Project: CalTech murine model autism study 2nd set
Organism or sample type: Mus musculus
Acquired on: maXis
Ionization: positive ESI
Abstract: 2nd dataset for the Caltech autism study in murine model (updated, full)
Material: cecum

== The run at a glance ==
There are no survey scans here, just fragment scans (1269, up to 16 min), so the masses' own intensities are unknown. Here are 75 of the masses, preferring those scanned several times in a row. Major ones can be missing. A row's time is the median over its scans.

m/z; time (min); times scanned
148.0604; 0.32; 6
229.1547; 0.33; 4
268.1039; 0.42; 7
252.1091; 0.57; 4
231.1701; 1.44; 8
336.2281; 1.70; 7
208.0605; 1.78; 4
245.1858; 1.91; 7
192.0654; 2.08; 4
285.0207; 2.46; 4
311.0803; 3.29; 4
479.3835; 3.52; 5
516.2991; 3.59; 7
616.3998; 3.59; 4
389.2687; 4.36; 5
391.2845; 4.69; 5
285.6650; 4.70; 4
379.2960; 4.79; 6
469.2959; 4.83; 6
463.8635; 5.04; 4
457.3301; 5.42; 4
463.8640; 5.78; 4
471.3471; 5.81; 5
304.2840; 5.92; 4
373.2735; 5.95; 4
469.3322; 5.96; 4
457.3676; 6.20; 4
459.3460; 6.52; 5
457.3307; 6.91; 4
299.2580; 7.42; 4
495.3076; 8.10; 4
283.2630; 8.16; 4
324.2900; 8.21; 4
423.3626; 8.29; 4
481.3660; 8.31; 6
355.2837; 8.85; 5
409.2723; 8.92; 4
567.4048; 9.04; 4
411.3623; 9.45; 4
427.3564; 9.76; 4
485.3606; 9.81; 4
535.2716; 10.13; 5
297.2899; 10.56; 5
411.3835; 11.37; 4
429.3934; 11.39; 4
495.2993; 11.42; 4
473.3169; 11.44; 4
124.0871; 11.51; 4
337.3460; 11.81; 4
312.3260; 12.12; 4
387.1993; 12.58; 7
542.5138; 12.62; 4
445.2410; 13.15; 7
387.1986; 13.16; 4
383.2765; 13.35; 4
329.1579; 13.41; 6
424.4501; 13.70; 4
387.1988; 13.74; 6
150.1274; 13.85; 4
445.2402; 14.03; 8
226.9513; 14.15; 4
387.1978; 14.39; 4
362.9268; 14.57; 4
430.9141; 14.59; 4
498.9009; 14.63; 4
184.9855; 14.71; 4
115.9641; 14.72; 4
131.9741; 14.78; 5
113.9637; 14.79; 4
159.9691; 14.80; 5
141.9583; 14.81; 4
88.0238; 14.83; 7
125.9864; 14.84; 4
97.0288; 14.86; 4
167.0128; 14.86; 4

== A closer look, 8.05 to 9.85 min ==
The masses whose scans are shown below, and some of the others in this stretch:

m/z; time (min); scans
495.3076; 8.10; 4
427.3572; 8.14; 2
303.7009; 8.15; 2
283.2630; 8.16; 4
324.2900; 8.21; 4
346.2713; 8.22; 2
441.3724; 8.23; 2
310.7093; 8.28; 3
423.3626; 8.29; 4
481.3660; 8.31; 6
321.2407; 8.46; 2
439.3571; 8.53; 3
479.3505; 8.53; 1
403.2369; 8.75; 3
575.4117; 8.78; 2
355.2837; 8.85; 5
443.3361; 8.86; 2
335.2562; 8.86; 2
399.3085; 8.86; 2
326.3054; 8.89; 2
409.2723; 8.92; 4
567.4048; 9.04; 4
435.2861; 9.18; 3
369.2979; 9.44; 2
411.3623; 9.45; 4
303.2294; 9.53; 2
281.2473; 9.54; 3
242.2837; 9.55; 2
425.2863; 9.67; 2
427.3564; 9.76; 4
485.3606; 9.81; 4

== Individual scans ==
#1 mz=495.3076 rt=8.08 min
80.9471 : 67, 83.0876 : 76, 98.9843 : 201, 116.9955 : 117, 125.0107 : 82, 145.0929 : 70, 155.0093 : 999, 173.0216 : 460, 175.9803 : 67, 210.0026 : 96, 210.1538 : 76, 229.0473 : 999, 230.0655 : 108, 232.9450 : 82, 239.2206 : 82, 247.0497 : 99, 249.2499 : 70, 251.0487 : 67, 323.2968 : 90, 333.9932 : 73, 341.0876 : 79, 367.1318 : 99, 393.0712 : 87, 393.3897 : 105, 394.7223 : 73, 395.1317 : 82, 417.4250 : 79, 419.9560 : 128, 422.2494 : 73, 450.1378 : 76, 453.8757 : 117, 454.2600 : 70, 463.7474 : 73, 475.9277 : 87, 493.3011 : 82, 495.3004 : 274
Tentative composition C24H48O8P+. Estimated probability 0.58.
Annotated peaks: 98.9843: H4O4P+ | 173.0216: C3H10O6P+ | 229.0473: C6H14O7P+ | 323.2968: C21H39O2+

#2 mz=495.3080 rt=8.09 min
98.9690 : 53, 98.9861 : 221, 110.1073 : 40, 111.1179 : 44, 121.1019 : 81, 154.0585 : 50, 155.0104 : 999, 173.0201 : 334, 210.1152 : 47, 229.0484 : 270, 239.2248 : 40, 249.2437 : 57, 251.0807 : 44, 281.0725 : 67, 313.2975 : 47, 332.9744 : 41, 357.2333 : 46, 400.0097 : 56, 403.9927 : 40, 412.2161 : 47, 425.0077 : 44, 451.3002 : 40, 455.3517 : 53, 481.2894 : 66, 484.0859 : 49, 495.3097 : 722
A weak lead: LPG O-18:2, C24H47O8P, [M+H]+. Estimated probability 0.56.
Annotated peaks: 111.1179: C8H15+ | 121.1019: C9H13+ | 155.0104: C3H8O5P+ | 173.0201: C3H10O6P+ | 495.3097: C24H48O8P+ (precursor)

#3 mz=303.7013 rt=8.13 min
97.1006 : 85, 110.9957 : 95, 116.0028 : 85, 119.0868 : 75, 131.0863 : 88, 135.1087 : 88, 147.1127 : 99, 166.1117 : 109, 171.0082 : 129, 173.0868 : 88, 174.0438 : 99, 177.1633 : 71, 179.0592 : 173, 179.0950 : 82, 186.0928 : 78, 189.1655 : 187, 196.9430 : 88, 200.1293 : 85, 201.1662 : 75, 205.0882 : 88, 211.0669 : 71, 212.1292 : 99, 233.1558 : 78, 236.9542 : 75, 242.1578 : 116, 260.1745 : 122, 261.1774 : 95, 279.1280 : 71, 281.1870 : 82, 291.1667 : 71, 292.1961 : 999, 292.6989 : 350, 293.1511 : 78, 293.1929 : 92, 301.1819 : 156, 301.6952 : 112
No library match. Formula: undetermined. By mass alone: 97.1006 C7H13+.

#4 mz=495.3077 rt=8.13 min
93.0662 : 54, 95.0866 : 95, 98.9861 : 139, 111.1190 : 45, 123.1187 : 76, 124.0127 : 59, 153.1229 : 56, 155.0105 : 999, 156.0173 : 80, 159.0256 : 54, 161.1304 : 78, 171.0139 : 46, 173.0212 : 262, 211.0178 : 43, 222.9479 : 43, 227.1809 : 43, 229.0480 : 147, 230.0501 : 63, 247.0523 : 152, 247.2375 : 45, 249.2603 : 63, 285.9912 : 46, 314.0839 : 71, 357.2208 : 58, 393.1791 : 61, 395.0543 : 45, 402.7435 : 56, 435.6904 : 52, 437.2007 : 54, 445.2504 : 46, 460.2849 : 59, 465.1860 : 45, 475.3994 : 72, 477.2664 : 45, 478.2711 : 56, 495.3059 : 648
Tentative composition C24H48O8P+. Estimated probability 0.62. Likely class: Glycerophospholipids.
Annotated peaks: 95.0866: C7H11+ | 155.0105: C3H8O5P+ | 173.0212: C3H10O6P+ | 227.1809: C17H23+ | 229.0480: C6H14O7P+ | 495.3059: C24H48O8P+ (precursor)

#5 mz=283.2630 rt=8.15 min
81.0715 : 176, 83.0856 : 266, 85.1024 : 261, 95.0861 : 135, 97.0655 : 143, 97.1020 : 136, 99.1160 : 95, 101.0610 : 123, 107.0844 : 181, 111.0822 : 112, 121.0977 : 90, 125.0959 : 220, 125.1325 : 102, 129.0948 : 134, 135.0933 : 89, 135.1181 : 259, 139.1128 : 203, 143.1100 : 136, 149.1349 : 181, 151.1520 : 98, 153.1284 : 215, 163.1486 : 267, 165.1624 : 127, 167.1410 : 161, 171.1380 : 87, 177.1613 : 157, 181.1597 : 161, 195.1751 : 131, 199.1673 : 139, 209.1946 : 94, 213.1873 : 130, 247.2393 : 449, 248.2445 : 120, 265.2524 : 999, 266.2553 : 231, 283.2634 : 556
Ion formula C18H35O2+; adduct and structure open. Estimated probability 1.00.
Annotated peaks: 83.0856: C6H11+ | 85.1024: C6H13+ | 95.0861: C7H11+ | 97.0655: C6H9O+ | 97.1020: C7H13+ | 99.1160: C7H15+ | 101.0610: C5H9O2+ | 125.0959: C8H13O+ | 125.1325: C9H17+ | 135.1181: C10H15+ | 139.1128: C9H15O+ | 153.1284: C10H17O+ | 171.1380: C10H19O2+ | 181.1597: C12H21O+ | 195.1751: C13H23O+ loss of C5H12O | 265.2524: C18H33O+ loss of H2O | 283.2634: C18H35O2+ (precursor)

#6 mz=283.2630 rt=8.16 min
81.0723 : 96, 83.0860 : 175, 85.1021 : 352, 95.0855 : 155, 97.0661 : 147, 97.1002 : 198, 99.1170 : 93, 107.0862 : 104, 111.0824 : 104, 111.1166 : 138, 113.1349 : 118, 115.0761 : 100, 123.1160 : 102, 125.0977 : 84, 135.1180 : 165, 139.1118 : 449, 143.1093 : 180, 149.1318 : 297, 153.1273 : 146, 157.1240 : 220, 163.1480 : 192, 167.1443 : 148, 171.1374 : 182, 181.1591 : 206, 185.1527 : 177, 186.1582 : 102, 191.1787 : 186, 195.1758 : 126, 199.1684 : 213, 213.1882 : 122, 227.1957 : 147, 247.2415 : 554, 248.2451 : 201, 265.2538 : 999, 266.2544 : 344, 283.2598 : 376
Ion formula C18H35O2+; adduct and structure open. Estimated probability 1.00.
Annotated peaks: 83.0860: C6H11+ | 85.1021: C6H13+ | 95.0855: C7H11+ | 97.0661: C6H9O+ | 97.1002: C7H13+ | 99.1170: C7H15+ | 107.0862: C8H11+ | 111.1166: C8H15+ | 115.0761: C6H11O2+ | 123.1160: C9H15+ | 135.1180: C10H15+ | 139.1118: C9H15O+ | 149.1318: C11H17+ | 153.1273: C10H17O+ | 167.1443: C11H19O+ | 171.1374: C10H19O2+ | 181.1591: C12H21O+ | 185.1527: C11H21O2+ loss of C7H14 | 195.1758: C13H23O+ loss of C5H12O | 199.1684: C12H23O2+ loss of C6H12 | 247.2415: C18H31+ loss of 2 H2O | 265.2538: C18H33O+ loss of H2O

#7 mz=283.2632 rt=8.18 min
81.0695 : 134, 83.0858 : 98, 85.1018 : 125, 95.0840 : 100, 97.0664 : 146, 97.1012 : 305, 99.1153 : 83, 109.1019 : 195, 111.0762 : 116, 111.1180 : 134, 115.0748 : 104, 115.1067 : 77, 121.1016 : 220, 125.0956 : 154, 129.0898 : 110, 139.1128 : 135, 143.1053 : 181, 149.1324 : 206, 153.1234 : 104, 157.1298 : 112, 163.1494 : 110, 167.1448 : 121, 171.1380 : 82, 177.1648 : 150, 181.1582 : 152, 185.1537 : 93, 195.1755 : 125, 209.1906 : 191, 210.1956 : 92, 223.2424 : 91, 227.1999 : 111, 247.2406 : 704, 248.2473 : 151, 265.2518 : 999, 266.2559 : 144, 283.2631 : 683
Ion formula C18H35O2+; adduct and structure open. Estimated probability 1.00.
Annotated peaks: 81.0695: C6H9+ | 83.0858: C6H11+ | 85.1018: C6H13+ | 97.1012: C7H13+ | 109.1019: C8H13+ | 111.1180: C8H15+ | 115.0748: C6H11O2+ | 121.1016: C9H13+ | 125.0956: C8H13O+ | 139.1128: C9H15O+ | 149.1324: C11H17+ | 171.1380: C10H19O2+ | 181.1582: C12H21O+ | 185.1537: C11H21O2+ loss of C7H14 | 195.1755: C13H23O+ loss of C5H12O | 209.1906: C14H25O+ loss of C4H10O | 223.2424: C16H31+ loss of C2H4O2 | 227.1999: C14H27O2+ loss of C4H8 | 247.2406: C18H31+ loss of 2 H2O | 265.2518: C18H33O+ loss of H2O | 283.2631: C18H35O2+ (precursor)

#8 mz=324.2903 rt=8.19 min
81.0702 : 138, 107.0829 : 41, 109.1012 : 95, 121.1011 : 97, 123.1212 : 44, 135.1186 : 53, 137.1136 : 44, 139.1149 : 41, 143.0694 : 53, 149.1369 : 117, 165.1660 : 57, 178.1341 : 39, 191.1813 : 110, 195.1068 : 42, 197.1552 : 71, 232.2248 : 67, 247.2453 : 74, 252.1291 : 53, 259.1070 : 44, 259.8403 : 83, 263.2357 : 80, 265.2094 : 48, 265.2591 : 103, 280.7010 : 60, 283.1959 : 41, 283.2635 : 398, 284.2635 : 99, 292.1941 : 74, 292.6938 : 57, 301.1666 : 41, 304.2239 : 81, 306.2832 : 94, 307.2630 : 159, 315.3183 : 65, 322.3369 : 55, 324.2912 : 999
Ion formula C20H38NO2+; adduct and structure open.

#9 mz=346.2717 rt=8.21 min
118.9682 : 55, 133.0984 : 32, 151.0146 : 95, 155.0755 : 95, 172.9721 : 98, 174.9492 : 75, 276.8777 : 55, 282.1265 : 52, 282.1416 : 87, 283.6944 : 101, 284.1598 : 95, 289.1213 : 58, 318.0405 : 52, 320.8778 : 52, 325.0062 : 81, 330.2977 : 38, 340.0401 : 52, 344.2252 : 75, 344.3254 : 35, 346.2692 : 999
Ion formula C20H37NNaO2+; adduct and structure open. Another ion of the same compound would help confirm this.

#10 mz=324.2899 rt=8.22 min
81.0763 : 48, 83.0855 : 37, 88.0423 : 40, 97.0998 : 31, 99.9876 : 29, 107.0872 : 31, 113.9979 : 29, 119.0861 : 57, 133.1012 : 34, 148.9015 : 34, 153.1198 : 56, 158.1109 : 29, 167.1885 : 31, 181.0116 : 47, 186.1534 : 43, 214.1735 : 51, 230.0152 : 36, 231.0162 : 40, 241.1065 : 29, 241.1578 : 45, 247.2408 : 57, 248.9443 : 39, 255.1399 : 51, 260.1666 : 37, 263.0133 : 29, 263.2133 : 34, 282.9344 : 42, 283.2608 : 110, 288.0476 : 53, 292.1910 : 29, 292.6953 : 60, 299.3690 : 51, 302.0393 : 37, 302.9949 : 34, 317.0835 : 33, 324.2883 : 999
Ion formula C20H38NO2+; adduct and structure open.

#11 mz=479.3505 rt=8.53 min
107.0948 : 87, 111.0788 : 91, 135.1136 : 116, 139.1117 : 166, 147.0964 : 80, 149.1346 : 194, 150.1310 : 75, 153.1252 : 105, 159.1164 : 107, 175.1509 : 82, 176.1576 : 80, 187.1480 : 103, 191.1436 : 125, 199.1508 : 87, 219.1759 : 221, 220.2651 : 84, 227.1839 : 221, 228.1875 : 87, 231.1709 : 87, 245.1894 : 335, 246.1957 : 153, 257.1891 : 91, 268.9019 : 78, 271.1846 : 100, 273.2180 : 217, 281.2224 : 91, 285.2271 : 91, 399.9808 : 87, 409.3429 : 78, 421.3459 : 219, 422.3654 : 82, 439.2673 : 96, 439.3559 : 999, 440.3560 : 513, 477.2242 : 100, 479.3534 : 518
Tentative composition C30H48NaO3+. Estimated probability 0.51.
Annotated peaks: 111.0788: C5H12NaO+ | 139.1117: C9H15O+ | 153.1252: C8H18NaO+ | 159.1164: C12H15+ | 187.1480: C14H19+ | 191.1436: C13H19O+ | 219.1759: C15H23O+ | 231.1709: C14H24NaO+ | 273.2180: C17H30NaO+ | 409.3429: C27H46NaO+ loss of C3H2O2 | 479.3534: C30H48NaO3+ (precursor)

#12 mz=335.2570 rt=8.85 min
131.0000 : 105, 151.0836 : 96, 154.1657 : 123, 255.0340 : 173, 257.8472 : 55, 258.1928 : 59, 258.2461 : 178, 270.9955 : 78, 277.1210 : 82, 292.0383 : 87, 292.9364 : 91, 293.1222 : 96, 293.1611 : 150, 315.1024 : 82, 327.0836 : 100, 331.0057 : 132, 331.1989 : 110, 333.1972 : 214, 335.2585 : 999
Tentative composition C19H36NaO3+. Another ion of the same compound would help confirm this.

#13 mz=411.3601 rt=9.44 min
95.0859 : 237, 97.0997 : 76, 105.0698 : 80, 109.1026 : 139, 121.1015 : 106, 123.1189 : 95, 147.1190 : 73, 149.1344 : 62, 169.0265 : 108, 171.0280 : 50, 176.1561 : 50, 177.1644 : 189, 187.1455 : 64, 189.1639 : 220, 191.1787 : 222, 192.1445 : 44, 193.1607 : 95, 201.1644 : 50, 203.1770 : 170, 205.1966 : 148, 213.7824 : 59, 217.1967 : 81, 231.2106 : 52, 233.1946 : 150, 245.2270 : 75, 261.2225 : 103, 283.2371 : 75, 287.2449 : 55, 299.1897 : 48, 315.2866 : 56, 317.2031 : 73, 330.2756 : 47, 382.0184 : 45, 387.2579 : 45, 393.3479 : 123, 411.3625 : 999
Tentative composition C29H47O+.

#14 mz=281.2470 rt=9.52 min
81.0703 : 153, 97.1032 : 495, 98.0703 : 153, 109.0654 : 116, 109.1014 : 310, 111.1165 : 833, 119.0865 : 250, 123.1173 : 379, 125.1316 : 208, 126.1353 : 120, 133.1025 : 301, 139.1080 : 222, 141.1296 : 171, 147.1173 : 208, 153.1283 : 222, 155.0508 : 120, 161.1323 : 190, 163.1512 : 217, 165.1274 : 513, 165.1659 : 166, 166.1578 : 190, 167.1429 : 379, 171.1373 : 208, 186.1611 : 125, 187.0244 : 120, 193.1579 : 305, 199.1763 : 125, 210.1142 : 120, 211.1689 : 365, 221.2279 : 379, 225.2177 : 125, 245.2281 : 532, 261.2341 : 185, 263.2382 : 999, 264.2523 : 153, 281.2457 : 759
Ion formula C18H33O2+; adduct and structure open. Estimated probability 1.00.
Annotated peaks: 81.0703: C6H9+ | 109.0654: C7H9O+ | 109.1014: C8H13+ | 111.1165: C8H15+ | 119.0865: C9H11+ | 123.1173: C9H15+ | 125.1316: C9H17+ | 133.1025: C10H13+ | 147.1173: C11H15+ | 153.1283: C10H17O+ | 165.1274: C11H17O+ | 167.1429: C11H19O+ | 171.1373: C10H19O2+ | 193.1579: C13H21O+ loss of C5H12O | 211.1689: C13H23O2+ loss of C5H10 | 221.2279: C16H29+ loss of C2H4O2 | 245.2281: C18H29+ loss of 2 H2O | 263.2382: C18H31O+ loss of H2O | 281.2457: C18H33O2+ (precursor)

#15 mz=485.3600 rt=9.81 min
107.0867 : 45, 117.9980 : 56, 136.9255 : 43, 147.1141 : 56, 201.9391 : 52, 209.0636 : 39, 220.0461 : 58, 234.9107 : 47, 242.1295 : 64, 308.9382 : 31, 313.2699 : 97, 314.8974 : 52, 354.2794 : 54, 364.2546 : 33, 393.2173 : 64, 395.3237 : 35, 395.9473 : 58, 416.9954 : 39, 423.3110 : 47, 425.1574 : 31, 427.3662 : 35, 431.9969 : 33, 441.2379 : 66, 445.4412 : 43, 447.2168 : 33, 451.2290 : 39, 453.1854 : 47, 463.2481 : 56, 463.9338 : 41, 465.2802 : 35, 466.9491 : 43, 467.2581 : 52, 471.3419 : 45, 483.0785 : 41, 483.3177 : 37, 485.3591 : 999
Tentative composition C29H50NaO4+. Another ion of the same compound would help confirm this.

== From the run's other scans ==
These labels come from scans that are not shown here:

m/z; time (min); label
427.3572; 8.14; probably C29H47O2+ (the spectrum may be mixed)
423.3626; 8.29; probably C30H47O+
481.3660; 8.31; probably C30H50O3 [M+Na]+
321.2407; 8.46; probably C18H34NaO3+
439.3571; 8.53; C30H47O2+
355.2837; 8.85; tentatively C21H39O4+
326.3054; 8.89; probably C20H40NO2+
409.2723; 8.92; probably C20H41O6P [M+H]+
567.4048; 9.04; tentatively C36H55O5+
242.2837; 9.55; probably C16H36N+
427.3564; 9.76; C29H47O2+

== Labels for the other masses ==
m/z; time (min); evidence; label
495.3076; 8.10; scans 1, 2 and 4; tentatively LPG O-18:2, C24H47O8P [M+H]+
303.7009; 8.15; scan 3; unknown
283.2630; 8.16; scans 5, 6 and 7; C18H35O2+
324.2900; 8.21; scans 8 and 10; probably C20H38NO2+
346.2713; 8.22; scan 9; probably C20H37NNaO2+
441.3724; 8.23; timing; probably [M+H-H2O]+ of the molecule that gives 481.3660 (C30H50O3)
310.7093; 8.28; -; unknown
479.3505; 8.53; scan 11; tentatively C30H48NaO3+
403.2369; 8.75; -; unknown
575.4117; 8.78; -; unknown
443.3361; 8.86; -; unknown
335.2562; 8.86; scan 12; tentatively C19H36NaO3+
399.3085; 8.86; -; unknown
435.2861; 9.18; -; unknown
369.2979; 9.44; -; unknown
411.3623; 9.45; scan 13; tentatively C29H47O+
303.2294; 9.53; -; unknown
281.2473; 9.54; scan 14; C18H33O2+
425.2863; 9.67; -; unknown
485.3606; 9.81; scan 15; tentatively C29H50NaO4+

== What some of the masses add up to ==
- At 8.31 min, 2 masses probably come from one molecule, C30H50O3: 481.3660 [M+Na]+ and 441.3724 [M+H-H2O]+.